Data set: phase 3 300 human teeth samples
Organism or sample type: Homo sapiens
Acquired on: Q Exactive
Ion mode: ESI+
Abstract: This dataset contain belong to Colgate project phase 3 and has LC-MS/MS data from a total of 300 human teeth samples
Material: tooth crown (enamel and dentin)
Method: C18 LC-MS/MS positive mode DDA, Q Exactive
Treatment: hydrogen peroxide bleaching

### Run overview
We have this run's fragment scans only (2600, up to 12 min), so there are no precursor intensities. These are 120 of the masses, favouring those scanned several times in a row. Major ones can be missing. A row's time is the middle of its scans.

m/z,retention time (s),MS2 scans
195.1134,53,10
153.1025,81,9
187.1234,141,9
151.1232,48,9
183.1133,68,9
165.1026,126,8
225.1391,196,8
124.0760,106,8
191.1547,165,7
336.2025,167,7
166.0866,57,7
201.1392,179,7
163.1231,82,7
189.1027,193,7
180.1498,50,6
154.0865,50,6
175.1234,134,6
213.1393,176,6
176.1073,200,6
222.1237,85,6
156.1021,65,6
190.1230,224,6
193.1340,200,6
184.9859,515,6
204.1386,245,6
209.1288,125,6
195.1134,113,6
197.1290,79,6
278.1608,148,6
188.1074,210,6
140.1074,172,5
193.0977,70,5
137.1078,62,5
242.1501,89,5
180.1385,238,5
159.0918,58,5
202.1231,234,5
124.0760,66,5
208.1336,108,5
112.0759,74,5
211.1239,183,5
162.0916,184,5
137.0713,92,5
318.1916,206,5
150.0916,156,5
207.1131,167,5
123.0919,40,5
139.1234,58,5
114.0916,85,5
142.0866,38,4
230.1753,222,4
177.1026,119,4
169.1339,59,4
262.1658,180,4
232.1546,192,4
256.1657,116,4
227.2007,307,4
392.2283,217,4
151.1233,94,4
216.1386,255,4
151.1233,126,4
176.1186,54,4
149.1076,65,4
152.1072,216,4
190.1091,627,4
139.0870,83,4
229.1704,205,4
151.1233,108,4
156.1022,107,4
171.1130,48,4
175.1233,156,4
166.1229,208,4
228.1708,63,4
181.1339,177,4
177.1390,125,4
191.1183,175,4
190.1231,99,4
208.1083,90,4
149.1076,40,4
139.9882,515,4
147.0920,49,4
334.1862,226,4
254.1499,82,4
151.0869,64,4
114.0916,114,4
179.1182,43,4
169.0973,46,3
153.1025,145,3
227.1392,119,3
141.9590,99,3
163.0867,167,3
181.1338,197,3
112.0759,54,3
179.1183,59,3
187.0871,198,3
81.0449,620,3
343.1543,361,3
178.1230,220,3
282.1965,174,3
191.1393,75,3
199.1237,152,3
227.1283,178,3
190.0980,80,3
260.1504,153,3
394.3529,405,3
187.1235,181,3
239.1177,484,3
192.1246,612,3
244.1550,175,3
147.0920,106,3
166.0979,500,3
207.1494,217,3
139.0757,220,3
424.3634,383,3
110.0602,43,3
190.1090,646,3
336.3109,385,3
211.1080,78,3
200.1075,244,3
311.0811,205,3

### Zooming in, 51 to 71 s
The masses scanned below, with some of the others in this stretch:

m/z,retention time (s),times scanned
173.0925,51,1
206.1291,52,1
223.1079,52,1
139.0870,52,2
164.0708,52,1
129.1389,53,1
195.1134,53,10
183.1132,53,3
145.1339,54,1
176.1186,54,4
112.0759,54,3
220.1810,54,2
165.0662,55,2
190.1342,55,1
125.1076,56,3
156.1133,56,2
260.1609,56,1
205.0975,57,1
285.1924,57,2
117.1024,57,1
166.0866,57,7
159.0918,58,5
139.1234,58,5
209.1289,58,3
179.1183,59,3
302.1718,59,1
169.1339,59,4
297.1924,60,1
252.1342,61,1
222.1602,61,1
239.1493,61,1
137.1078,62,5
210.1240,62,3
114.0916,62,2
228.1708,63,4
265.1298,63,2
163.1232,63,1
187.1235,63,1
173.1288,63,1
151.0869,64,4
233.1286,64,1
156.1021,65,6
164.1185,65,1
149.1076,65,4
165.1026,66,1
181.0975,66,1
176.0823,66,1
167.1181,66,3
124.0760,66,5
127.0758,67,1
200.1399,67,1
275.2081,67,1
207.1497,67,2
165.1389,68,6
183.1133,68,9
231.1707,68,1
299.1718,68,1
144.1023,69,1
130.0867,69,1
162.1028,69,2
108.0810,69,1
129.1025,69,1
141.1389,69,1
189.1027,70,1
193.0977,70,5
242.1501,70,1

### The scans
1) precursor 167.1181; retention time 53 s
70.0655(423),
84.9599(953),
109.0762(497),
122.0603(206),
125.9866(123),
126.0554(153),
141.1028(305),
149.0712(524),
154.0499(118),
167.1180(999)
C9H15N2O+; most likely C9H14N2O as [M+H]+. No structure assigned.

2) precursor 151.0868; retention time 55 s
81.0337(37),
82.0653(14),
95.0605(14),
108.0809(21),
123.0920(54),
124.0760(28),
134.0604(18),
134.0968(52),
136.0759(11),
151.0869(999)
C8H11N2O+; most likely C8H10N2O as [M+H]+. No structure assigned.
Peaks:
  m/z 81.0337 C5H5O+ (C3H6N2 lost)
  m/z 82.0653 C5H8N+ (C3H3NO lost)
  m/z 95.0605 C5H7N2+ (C3H4O lost)
  m/z 108.0809 C7H10N+ (HNCO lost)
  m/z 123.0920 C7H11N2+ (CO lost)
  m/z 124.0760 C7H10NO+ (HCN lost)
  m/z 134.0604 C8H8NO+ (NH3 lost)
  m/z 151.0869 C8H11N2O+ precursor

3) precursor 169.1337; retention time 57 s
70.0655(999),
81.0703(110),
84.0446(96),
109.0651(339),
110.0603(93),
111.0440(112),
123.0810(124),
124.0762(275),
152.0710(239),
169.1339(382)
Composition C9H17N2O+; not identified further.
Peaks:
  m/z 70.0655 C4H8N+ (C5H9NO lost)
  m/z 81.0703 C6H9+ (C3H8N2O lost)
  m/z 84.0446 C4H6NO+ (C5H11N lost)
  m/z 109.0651 C7H9O+ (C2H8N2 lost)
  m/z 110.0603 C6H8NO+ (C3H9N lost)
  m/z 123.0810 C8H11O+ (CH6N2 lost)
  m/z 124.0762 C7H10NO+ (C2H7N lost)
  m/z 169.1339 C9H17N2O+ precursor

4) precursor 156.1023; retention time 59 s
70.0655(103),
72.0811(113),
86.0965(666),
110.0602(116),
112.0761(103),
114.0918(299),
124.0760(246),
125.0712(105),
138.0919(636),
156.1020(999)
Composition C8H14NO2+; not identified further.
Peaks:
  m/z 70.0655 C4H8N+ (C4H6O2 lost)
  m/z 72.0811 C4H10N+ (C4H4O2 lost)
  m/z 86.0965 C5H12N+ (C3H2O2 lost)
  m/z 110.0602 C6H8NO+ (C2H6O lost)
  m/z 112.0761 C6H10NO+ (C2H4O lost)
  m/z 114.0918 C6H12NO+ (C2H2O lost)
  m/z 124.0760 C7H10NO+ (CH4O lost)
  m/z 138.0919 C8H12NO+ (H2O lost)
  m/z 156.1020 C8H14NO2+ precursor

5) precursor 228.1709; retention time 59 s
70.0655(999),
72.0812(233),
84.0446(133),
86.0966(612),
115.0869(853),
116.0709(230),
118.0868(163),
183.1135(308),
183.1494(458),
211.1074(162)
Composition C11H22N3O2+; not identified further.
Peaks:
  m/z 70.0655 C4H8N+
  m/z 72.0812 C4H10N+
  m/z 84.0446 C4H6NO+
  m/z 86.0966 C5H12N+
  m/z 115.0869 C5H11N2O+
  m/z 116.0709 C5H10NO2+
  m/z 118.0868 C5H12NO2+
  m/z 183.1135 C9H15N2O2+ (C2H7N lost)
  m/z 183.1494 C10H19N2O+ (CH3NO lost)

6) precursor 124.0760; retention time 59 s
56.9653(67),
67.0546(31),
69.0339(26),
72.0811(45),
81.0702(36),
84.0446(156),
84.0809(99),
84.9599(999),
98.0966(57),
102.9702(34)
Composition C7H10NO+; not identified further. A better scan would help confirm this. Some main peaks are unassigned, so the spectrum may be mixed.

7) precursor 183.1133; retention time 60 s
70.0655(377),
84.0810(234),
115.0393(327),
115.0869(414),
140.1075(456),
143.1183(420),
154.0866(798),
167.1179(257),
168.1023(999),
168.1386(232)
Ion formula probably C9H15N2O2+.
Peaks:
  m/z 70.0655 C4H8N+
  m/z 84.0810 C5H10N+ (C4H5NO2 lost)
  m/z 115.0869 C5H11N2O+ (C4H4O lost)
  m/z 140.1075 C8H14NO+ (HNCO lost)
  m/z 154.0866 C8H12NO2+ (CH3N lost)

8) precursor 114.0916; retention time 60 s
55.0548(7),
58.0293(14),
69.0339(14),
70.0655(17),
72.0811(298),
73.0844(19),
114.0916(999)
C6H12NO+; most likely C6H11NO as [M+H]+. No structure assigned.
Peaks:
  m/z 58.0293 C2H4NO+ (C4H8 lost)
  m/z 69.0339 C4H5O+ (C2H7N lost)
  m/z 70.0655 C4H8N+ (C2H4O lost)
  m/z 72.0811 C4H10N+ (C2H2O lost)
  m/z 114.0916 C6H12NO+ precursor

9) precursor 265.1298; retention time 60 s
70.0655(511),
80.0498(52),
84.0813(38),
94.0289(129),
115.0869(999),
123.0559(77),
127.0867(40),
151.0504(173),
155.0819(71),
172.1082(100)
C12H17N4O3+; most likely C12H16N4O3 as [M+H]+. No structure assigned. Likely class: Carboxylic acids and derivatives.
Peaks:
  m/z 70.0655 C4H8N+
  m/z 80.0498 C5H6N+
  m/z 94.0289 C5H4NO+
  m/z 115.0869 C5H11N2O+
  m/z 123.0559 C6H7N2O+
  m/z 151.0504 C7H7N2O2+
  m/z 155.0819 C7H11N2O2+
  m/z 172.1082 C7H14N3O2+ (C5H3NO lost)

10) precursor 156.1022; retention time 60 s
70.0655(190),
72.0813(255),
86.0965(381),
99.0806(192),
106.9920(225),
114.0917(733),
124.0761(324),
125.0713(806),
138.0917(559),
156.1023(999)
C8H14NO2+; most likely C8H13NO2 as [M+H]+. No structure assigned.
Peaks:
  m/z 70.0655 C4H8N+ (C4H6O2 lost)
  m/z 72.0813 C4H10N+ (C4H4O2 lost)
  m/z 86.0965 C5H12N+ (C3H2O2 lost)
  m/z 99.0806 C6H11O+ (C2H3NO lost)
  m/z 114.0917 C6H12NO+ (C2H2O lost)
  m/z 124.0761 C7H10NO+ (CH4O lost)
  m/z 138.0917 C8H12NO+ (H2O lost)
  m/z 156.1023 C8H14NO2+ precursor

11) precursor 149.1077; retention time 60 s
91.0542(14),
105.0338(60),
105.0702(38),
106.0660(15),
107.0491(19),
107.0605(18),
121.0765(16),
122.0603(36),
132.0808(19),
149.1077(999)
Ion formula probably C9H13N2+.
Candidates for C9H12N2 [M+H]+, with the chance of each:
  3-phenylpropanimidamide, N=C(N)CCc1ccccc1: 15%
  3,4-dihydro-1H-isoquinolin-2-amine, NN1CCc2ccccc2C1: 3%
  none of these: 82%
Peaks:
  m/z 91.0542 C7H7+ (C2H6N2 lost)
  m/z 105.0702 C8H9+ (CH4N2 lost)
  m/z 106.0660 C7H8N+ (C2H5N lost)
  m/z 107.0605 C6H7N2+ (C3H6 lost)
  m/z 121.0765 C7H9N2+ (C2H4 lost)
  m/z 132.0808 C9H10N+ (NH3 lost)
  m/z 149.1077 C9H13N2+ precursor

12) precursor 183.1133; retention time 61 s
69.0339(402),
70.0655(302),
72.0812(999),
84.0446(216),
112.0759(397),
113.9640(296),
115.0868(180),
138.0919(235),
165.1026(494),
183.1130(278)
Composition C9H15N2O2+; not identified further.
Peaks:
  m/z 69.0339 C4H5O+
  m/z 70.0655 C4H8N+
  m/z 72.0812 C4H10N+
  m/z 84.0446 C4H6NO+ (C5H9NO lost)
  m/z 112.0759 C6H10NO+ (C3H5NO lost)
  m/z 115.0868 C5H11N2O+ (C4H4O lost)
  m/z 138.0919 C8H12NO+ (CH3NO lost)
  m/z 165.1026 C9H13N2O+ (H2O lost)
  m/z 183.1130 C9H15N2O2+ precursor

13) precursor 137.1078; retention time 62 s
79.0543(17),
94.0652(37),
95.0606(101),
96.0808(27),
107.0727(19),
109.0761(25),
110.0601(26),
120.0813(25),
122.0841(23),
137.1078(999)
Composition C8H13N2+; not identified further. May be an in-source fragment.
Peaks:
  m/z 79.0543 C6H7+ (C2H6N2 lost)
  m/z 94.0652 C6H8N+ (C2H5N lost)
  m/z 95.0606 C5H7N2+ (C3H6 lost)
  m/z 96.0808 C6H10N+ (C2H3N lost)
  m/z 107.0727 C7H9N+•
  m/z 109.0761 C6H9N2+ (C2H4 lost)
  m/z 120.0813 C8H10N+ (NH3 lost)
  m/z 122.0841 C7H10N2+•
  m/z 137.1078 C8H13N2+ precursor

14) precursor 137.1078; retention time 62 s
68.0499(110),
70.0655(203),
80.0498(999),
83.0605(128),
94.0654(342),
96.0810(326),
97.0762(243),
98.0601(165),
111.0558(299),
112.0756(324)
Ion formula probably C8H13N2+.
Peaks:
  m/z 68.0499 C4H6N+ (C4H7N lost)
  m/z 70.0655 C4H8N+ (C4H5N lost)
  m/z 80.0498 C5H6N+ (C3H7N lost)
  m/z 83.0605 C4H7N2+ (C4H6 lost)
  m/z 94.0654 C6H8N+ (C2H5N lost)
  m/z 96.0810 C6H10N+ (C2H3N lost)
  m/z 97.0762 C5H9N2+ (C3H4 lost)

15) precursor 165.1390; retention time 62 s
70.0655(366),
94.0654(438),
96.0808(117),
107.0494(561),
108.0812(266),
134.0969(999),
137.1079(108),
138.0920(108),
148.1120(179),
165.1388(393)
Composition C10H17N2+; not identified further.
Candidates for C10H16N2 [M+H]+, with the chance of each:
  1-methyl-2-(1-methylpyrrolidin-2-yl)pyrrole, CN1CCCC1c1cccn1C: 10%
  none of these: 90%
Peaks:
  m/z 70.0655 C4H8N+ (C6H9N lost)
  m/z 94.0654 C6H8N+ (C4H9N lost)
  m/z 96.0808 C6H10N+ (C4H7N lost)
  m/z 108.0812 C7H10N+ (C3H7N lost)
  m/z 134.0969 C9H12N+ (CH5N lost)
  m/z 137.1079 C8H13N2+ (C2H4 lost)
  m/z 148.1120 C10H14N+ (NH3 lost)
  m/z 165.1388 C10H17N2+ precursor

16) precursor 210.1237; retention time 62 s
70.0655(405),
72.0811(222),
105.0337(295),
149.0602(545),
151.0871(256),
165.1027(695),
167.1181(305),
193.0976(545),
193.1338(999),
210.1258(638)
Composition C10H16N3O2+; not identified further.
Peaks:
  m/z 70.0655 C4H8N+
  m/z 72.0811 C4H10N+
  m/z 105.0337 C7H5O+
  m/z 149.0602 C9H9O2+ (CH7N3 lost)
  m/z 151.0871 C8H11N2O+ (C2H5NO lost)
  m/z 165.1027 C9H13N2O+ (CH3NO lost)
  m/z 167.1181 C9H15N2O+ (HNCO lost)
  m/z 193.0976 C10H13N2O2+ (NH3 lost)
  m/z 210.1258 C10H16N3O2+ precursor

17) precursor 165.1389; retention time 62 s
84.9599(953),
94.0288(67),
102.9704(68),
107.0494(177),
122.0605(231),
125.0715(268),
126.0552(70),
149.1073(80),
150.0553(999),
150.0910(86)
Composition C10H17N2+; not identified further. A better scan would help confirm this. Some main peaks are unassigned, so the spectrum may be mixed.

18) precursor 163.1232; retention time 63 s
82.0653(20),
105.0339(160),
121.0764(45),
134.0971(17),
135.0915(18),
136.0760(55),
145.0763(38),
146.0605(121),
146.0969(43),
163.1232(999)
Composition C10H15N2+; not identified further.

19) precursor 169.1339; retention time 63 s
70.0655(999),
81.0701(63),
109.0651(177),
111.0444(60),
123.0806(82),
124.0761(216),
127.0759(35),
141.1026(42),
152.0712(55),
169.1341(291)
C9H17N2O+; most likely C9H16N2O as [M+H]+. No structure assigned.
Peaks:
  m/z 70.0655 C4H8N+ (C5H9NO lost)
  m/z 81.0701 C6H9+ (C3H8N2O lost)
  m/z 109.0651 C7H9O+ (C2H8N2 lost)
  m/z 123.0806 C8H11O+ (CH6N2 lost)
  m/z 124.0761 C7H10NO+ (C2H7N lost)
  m/z 141.1026 C7H13N2O+ (C2H4 lost)
  m/z 169.1341 C9H17N2O+ precursor

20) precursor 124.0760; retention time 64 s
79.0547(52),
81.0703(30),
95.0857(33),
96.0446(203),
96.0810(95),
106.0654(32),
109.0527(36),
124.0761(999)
Composition C7H10NO+; not identified further.
Peaks:
  m/z 79.0547 C6H7+ (CH3NO lost)
  m/z 81.0703 C6H9+ (HNCO lost)
  m/z 96.0446 C5H6NO+ (C2H4 lost)
  m/z 96.0810 C6H10N+ (CO lost)
  m/z 106.0654 C7H8N+ (H2O lost)
  m/z 109.0527 C6H7NO+•
  m/z 124.0761 C7H10NO+ precursor

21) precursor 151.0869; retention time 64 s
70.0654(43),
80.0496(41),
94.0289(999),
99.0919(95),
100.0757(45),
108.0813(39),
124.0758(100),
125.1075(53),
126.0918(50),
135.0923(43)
C8H11N2O+; most likely C8H10N2O as [M+H]+. No structure assigned.
Peaks:
  m/z 70.0654 C4H8N+ (C4H3NO lost)
  m/z 80.0496 C5H6N+ (C3H5NO lost)
  m/z 94.0289 C5H4NO+ (C3H7N lost)
  m/z 124.0758 C7H10NO+ (HCN lost)

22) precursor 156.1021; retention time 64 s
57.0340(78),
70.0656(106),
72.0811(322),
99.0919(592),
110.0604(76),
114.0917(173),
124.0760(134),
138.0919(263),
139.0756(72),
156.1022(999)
C8H14NO2+; most likely C8H13NO2 as [M+H]+. No structure assigned.
Peaks:
  m/z 57.0340 C3H5O+ (C5H9NO lost)
  m/z 70.0656 C4H8N+ (C4H6O2 lost)
  m/z 72.0811 C4H10N+ (C4H4O2 lost)
  m/z 110.0604 C6H8NO+ (C2H6O lost)
  m/z 114.0917 C6H12NO+ (C2H2O lost)
  m/z 124.0760 C7H10NO+ (CH4O lost)
  m/z 138.0919 C8H12NO+ (H2O lost)
  m/z 139.0756 C8H11O2+ (NH3 lost)
  m/z 156.1022 C8H14NO2+ precursor

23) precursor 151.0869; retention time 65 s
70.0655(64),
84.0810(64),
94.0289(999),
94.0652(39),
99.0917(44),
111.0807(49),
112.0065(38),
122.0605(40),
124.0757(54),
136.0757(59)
C8H11N2O+; most likely C8H10N2O as [M+H]+. No structure assigned.
Peaks:
  m/z 70.0655 C4H8N+ (C4H3NO lost)
  m/z 84.0810 C5H10N+ (C3HNO lost)
  m/z 94.0289 C5H4NO+ (C3H7N lost)
  m/z 111.0807 C7H11O+ (CN2 lost)
  m/z 124.0757 C7H10NO+ (HCN lost)

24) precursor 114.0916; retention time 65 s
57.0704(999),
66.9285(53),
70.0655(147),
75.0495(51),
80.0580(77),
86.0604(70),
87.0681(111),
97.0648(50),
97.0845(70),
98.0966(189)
C6H12NO+; most likely C6H11NO as [M+H]+. No structure assigned.
Peaks:
  m/z 57.0704 C4H9+ (C2H3NO lost)
  m/z 70.0655 C4H8N+ (C2H4O lost)
  m/z 86.0604 C4H8NO+ (C2H4 lost)
  m/z 97.0648 C6H9O+ (NH3 lost)

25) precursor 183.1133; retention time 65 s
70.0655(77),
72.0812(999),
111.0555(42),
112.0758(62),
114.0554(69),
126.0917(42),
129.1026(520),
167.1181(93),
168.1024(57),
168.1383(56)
Ion formula probably C9H15N2O2+.
Peaks:
  m/z 70.0655 C4H8N+
  m/z 72.0812 C4H10N+
  m/z 111.0555 C5H7N2O+ (C4H8O lost)
  m/z 112.0758 C6H10NO+ (C3H5NO lost)
  m/z 114.0554 C5H8NO2+ (C4H7N lost)
  m/z 126.0917 C7H12NO+ (C2H3NO lost)
  m/z 129.1026 C6H13N2O+ (C3H2O lost)

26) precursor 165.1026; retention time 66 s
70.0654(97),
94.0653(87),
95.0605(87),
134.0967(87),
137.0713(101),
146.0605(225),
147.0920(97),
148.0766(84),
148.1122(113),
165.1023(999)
Ion formula probably C9H13N2O+. May be an in-source fragment.
Peaks:
  m/z 70.0654 C4H8N+ (C5H5NO lost)
  m/z 94.0653 C6H8N+ (C3H5NO lost)
  m/z 95.0605 C5H7N2+ (C4H6O lost)
  m/z 137.0713 C7H9N2O+ (C2H4 lost)
  m/z 147.0920 C9H11N2+ (H2O lost)
  m/z 148.0766 C9H10NO+ (NH3 lost)
  m/z 165.1023 C9H13N2O+ precursor

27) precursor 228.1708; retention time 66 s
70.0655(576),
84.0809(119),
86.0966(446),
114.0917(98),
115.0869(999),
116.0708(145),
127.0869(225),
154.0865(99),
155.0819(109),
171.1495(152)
Composition C11H22N3O2+; not identified further.
Peaks:
  m/z 70.0655 C4H8N+
  m/z 84.0809 C5H10N+
  m/z 86.0966 C5H12N+
  m/z 114.0917 C6H12NO+
  m/z 115.0869 C5H11N2O+
  m/z 116.0708 C5H10NO2+
  m/z 127.0869 C6H11N2O+
  m/z 154.0865 C8H12NO2+ (C3H10N2 lost)
  m/z 155.0819 C7H11N2O2+ (C4H11N lost)
  m/z 171.1495 C9H19N2O+ (C2H3NO lost)

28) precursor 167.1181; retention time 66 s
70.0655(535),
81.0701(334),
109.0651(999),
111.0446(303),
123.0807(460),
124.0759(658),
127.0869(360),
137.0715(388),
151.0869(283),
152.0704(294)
Composition C9H15N2O+; not identified further.
Peaks:
  m/z 70.0655 C4H8N+ (C5H7NO lost)
  m/z 81.0701 C6H9+ (C3H6N2O lost)
  m/z 109.0651 C7H9O+ (C2H6N2 lost)
  m/z 123.0807 C8H11O+ (CH4N2 lost)
  m/z 124.0759 C7H10NO+ (C2H5N lost)
  m/z 127.0869 C6H11N2O+ (C3H4 lost)
  m/z 137.0715 C7H9N2O+ (C2H6 lost)
  m/z 151.0869 C8H11N2O+ (CH4 lost)

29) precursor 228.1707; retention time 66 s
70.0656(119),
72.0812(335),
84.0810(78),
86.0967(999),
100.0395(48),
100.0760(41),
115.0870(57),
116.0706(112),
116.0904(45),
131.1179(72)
Composition C11H22N3O2+; not identified further. A better scan would help confirm this.
Peaks:
  m/z 70.0656 C4H8N+
  m/z 72.0812 C4H10N+
  m/z 84.0810 C5H10N+
  m/z 86.0967 C5H12N+
  m/z 100.0395 C4H6NO2+
  m/z 100.0760 C5H10NO+
  m/z 115.0870 C5H11N2O+
  m/z 116.0706 C5H10NO2+
  m/z 131.1179 C6H15N2O+ (C5H7NO lost)

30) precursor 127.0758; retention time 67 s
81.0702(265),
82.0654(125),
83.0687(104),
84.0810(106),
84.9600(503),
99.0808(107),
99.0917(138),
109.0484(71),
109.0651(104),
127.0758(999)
Losses from the precursor: H2O to 109.0651, CO to 99.0808, CH2O2 to 81.0702. By mass alone: 109.0651 C7H9O+, 99.0808 C6H11O+, 82.0654 C5H8N+, 81.0702 C6H9+. No formula scored well. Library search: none.

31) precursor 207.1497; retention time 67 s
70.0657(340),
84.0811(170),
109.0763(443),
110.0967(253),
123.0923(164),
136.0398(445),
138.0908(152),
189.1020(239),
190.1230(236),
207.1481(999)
C12H19N2O+; most likely C12H18N2O as [M+H]+. No structure assigned.
Peaks:
  m/z 70.0657 C4H8N+
  m/z 84.0811 C5H10N+
  m/z 109.0763 C6H9N2+ (C6H10O lost)
  m/z 110.0967 C7H12N+ (C5H7NO lost)
  m/z 123.0923 C7H11N2+ (C5H8O lost)
  m/z 138.0908 C8H12NO+ (C4H7N lost)
  m/z 190.1230 C12H16NO+ (NH3 lost)
  m/z 207.1481 C12H19N2O+ precursor

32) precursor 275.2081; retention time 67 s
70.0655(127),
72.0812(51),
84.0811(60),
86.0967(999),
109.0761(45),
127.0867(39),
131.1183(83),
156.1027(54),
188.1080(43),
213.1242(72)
Ion formula probably C12H27N4O3+.
Peaks:
  m/z 70.0655 C4H8N+
  m/z 72.0812 C4H10N+
  m/z 84.0811 C5H10N+
  m/z 86.0967 C5H12N+
  m/z 109.0761 C6H9N2+
  m/z 131.1183 C6H15N2O+
  m/z 156.1027 C8H14NO2+

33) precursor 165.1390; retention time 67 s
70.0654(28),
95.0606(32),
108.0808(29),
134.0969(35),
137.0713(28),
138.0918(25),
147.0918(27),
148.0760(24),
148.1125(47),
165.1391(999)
Composition C10H17N2+; not identified further.
Peaks:
  m/z 70.0654 C4H8N+ (C6H9N lost)
  m/z 95.0606 C5H7N2+ (C5H10 lost)
  m/z 108.0808 C7H10N+ (C3H7N lost)
  m/z 134.0969 C9H12N+ (CH5N lost)
  m/z 148.1125 C10H14N+ (NH3 lost)
  m/z 165.1391 C10H17N2+ precursor

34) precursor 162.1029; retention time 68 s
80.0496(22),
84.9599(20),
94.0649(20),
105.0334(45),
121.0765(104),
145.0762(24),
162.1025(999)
Ion formula probably C9H12N3+.
Peaks:
  m/z 80.0496 C5H6N+ (C4H6N2 lost)
  m/z 94.0649 C6H8N+ (C3H4N2 lost)
  m/z 121.0765 C7H9N2+ (C2H3N lost)
  m/z 145.0762 C9H9N2+ (NH3 lost)
  m/z 162.1025 C9H12N3+ precursor

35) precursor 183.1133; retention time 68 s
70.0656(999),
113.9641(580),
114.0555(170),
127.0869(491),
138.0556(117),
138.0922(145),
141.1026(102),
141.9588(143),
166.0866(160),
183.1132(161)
Composition C9H15N2O2+; not identified further. A better scan would help confirm this.
Peaks:
  m/z 70.0656 C4H8N+
  m/z 114.0555 C5H8NO2+ (C4H7N lost)
  m/z 127.0869 C6H11N2O+ (C3H4O lost)
  m/z 138.0556 C7H8NO2+ (C2H7N lost)
  m/z 138.0922 C8H12NO+ (CH3NO lost)
  m/z 141.1026 C7H13N2O+ (C2H2O lost)
  m/z 166.0866 C9H12NO2+ (NH3 lost)
  m/z 183.1132 C9H15N2O2+ precursor

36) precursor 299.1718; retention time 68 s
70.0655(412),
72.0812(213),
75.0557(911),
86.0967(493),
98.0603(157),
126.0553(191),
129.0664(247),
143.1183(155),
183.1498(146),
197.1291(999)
C13H23N4O4+; most likely C13H22N4O4 as [M+H]+. No structure assigned.
Peaks:
  m/z 70.0655 C4H8N+
  m/z 72.0812 C4H10N+
  m/z 75.0557 C2H7N2O+
  m/z 86.0967 C5H12N+
  m/z 98.0603 C5H8NO+
  m/z 126.0553 C6H8NO2+
  m/z 129.0664 C5H9N2O2+
  m/z 143.1183 C7H15N2O+
  m/z 183.1498 C10H19N2O+
  m/z 197.1291 C10H17N2O2+

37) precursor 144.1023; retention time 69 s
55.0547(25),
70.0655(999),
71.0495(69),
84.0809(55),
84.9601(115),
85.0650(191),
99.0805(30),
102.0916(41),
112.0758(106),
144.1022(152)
Composition C7H14NO2+; not identified further.
Peaks:
  m/z 70.0655 C4H8N+ (C3H6O2 lost)
  m/z 71.0495 C4H7O+ (C3H7NO lost)
  m/z 84.0809 C5H10N+ (C2H4O2 lost)
  m/z 85.0650 C5H9O+ (C2H5NO lost)
  m/z 102.0916 C5H12NO+ (C2H2O lost)
  m/z 112.0758 C6H10NO+ (CH4O lost)
  m/z 144.1022 C7H14NO2+ precursor

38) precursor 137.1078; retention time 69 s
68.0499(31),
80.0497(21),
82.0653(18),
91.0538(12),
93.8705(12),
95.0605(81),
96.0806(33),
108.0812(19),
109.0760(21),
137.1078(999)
Composition C8H13N2+; not identified further.
Peaks:
  m/z 68.0499 C4H6N+ (C4H7N lost)
  m/z 80.0497 C5H6N+ (C3H7N lost)
  m/z 82.0653 C5H8N+ (C3H5N lost)
  m/z 91.0538 C7H7+ (CH6N2 lost)
  m/z 95.0605 C5H7N2+ (C3H6 lost)
  m/z 96.0806 C6H10N+ (C2H3N lost)
  m/z 108.0812 C7H10N+ (CH3N lost)
  m/z 109.0760 C6H9N2+ (C2H4 lost)
  m/z 137.1078 C8H13N2+ precursor

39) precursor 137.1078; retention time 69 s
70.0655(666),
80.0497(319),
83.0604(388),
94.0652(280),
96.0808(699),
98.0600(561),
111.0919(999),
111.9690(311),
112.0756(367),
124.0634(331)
Ion formula probably C8H13N2+.
Peaks:
  m/z 70.0655 C4H8N+ (C4H5N lost)
  m/z 80.0497 C5H6N+ (C3H7N lost)
  m/z 83.0604 C4H7N2+ (C4H6 lost)
  m/z 94.0652 C6H8N+ (C2H5N lost)
  m/z 96.0808 C6H10N+ (C2H3N lost)
  m/z 111.0919 C6H11N2+ (C2H2 lost)

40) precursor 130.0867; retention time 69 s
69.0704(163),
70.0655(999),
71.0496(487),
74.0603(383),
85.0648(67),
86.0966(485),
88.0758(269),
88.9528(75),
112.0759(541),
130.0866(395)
C6H12NO2+; most likely C6H11NO2 as [M+H]+. No structure assigned.
Peaks:
  m/z 69.0704 C5H9+ (CH3NO2 lost)
  m/z 70.0655 C4H8N+ (C2H4O2 lost)
  m/z 71.0496 C4H7O+ (C2H5NO lost)
  m/z 74.0603 C3H8NO+ (C3H4O lost)
  m/z 85.0648 C5H9O+ (CH3NO lost)
  m/z 86.0966 C5H12N+ (CO2 lost)
  m/z 88.0758 C4H10NO+ (C2H2O lost)
  m/z 112.0759 C6H10NO+ (H2O lost)
  m/z 130.0866 C6H12NO2+ precursor

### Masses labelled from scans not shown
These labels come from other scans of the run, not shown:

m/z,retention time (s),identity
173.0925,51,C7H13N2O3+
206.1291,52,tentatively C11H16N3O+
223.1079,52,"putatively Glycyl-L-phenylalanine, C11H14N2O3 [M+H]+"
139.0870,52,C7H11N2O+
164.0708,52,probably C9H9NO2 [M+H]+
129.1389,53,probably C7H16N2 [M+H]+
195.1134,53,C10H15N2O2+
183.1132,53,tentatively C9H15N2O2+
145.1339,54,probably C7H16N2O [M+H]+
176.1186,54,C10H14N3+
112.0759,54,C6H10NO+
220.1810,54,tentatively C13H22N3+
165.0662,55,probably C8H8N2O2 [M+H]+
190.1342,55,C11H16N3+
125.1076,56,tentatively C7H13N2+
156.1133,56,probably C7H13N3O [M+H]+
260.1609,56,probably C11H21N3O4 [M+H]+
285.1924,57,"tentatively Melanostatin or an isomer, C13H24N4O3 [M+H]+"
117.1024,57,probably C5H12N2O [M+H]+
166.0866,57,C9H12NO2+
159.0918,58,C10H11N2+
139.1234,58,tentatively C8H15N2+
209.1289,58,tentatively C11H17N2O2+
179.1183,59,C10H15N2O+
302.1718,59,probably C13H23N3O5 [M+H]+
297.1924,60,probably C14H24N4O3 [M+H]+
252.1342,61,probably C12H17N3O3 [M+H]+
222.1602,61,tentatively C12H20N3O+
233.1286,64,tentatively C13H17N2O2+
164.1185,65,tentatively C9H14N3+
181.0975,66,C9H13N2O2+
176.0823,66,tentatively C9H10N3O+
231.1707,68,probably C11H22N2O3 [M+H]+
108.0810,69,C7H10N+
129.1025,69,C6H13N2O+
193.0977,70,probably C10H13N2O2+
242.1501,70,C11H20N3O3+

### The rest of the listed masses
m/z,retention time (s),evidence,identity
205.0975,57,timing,probably [M+H-H2O]+ of the molecule that gives 223.1079 (putatively Glycyl-L-phenylalanine)
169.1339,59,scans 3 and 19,probably C9H16N2O [M+H]+
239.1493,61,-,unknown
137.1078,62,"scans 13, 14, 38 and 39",C8H13N2+
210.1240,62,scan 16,C10H16N3O2+
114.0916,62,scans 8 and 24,probably C6H11NO [M+H]+
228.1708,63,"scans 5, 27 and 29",C11H22N3O2+
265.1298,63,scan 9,probably C12H16N4O3 [M+H]+
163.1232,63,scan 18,probably C10H15N2+
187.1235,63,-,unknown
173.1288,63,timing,probably [M+NH4]+ of the molecule that gives 156.1021 (C8H13NO2)
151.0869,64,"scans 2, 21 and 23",probably C8H10N2O [M+H]+
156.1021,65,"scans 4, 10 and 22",probably C8H13NO2 [M+H]+
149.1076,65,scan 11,tentatively C9H13N2+
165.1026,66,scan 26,tentatively C9H13N2O+
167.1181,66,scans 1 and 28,probably C9H14N2O [M+H]+
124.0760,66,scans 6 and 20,probably C7H10NO+ (the spectrum may be mixed)
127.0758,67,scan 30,unknown
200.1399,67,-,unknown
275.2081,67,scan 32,tentatively C12H27N4O3+
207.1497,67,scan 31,probably C12H18N2O [M+H]+
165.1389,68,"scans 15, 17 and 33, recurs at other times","C10H17N2+ (perhaps background, or a peak's tail)"
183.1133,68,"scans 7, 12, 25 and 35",tentatively C9H15N2O2+
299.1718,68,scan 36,probably C13H22N4O4 [M+H]+
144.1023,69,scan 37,C7H14NO2+
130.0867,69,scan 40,probably C6H11NO2 [M+H]+
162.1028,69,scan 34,tentatively C9H12N3+
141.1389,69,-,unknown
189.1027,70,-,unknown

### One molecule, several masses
- At 52 s, 2 masses probably come from one molecule, putatively Glycyl-L-phenylalanine (C11H14N2O3): 223.1079 [M+H]+ and 205.0975 [M+H-H2O]+.
- At 65 s, 2 masses probably come from one molecule, C8H13NO2: 156.1021 [M+H]+ and 173.1288 [M+NH4]+.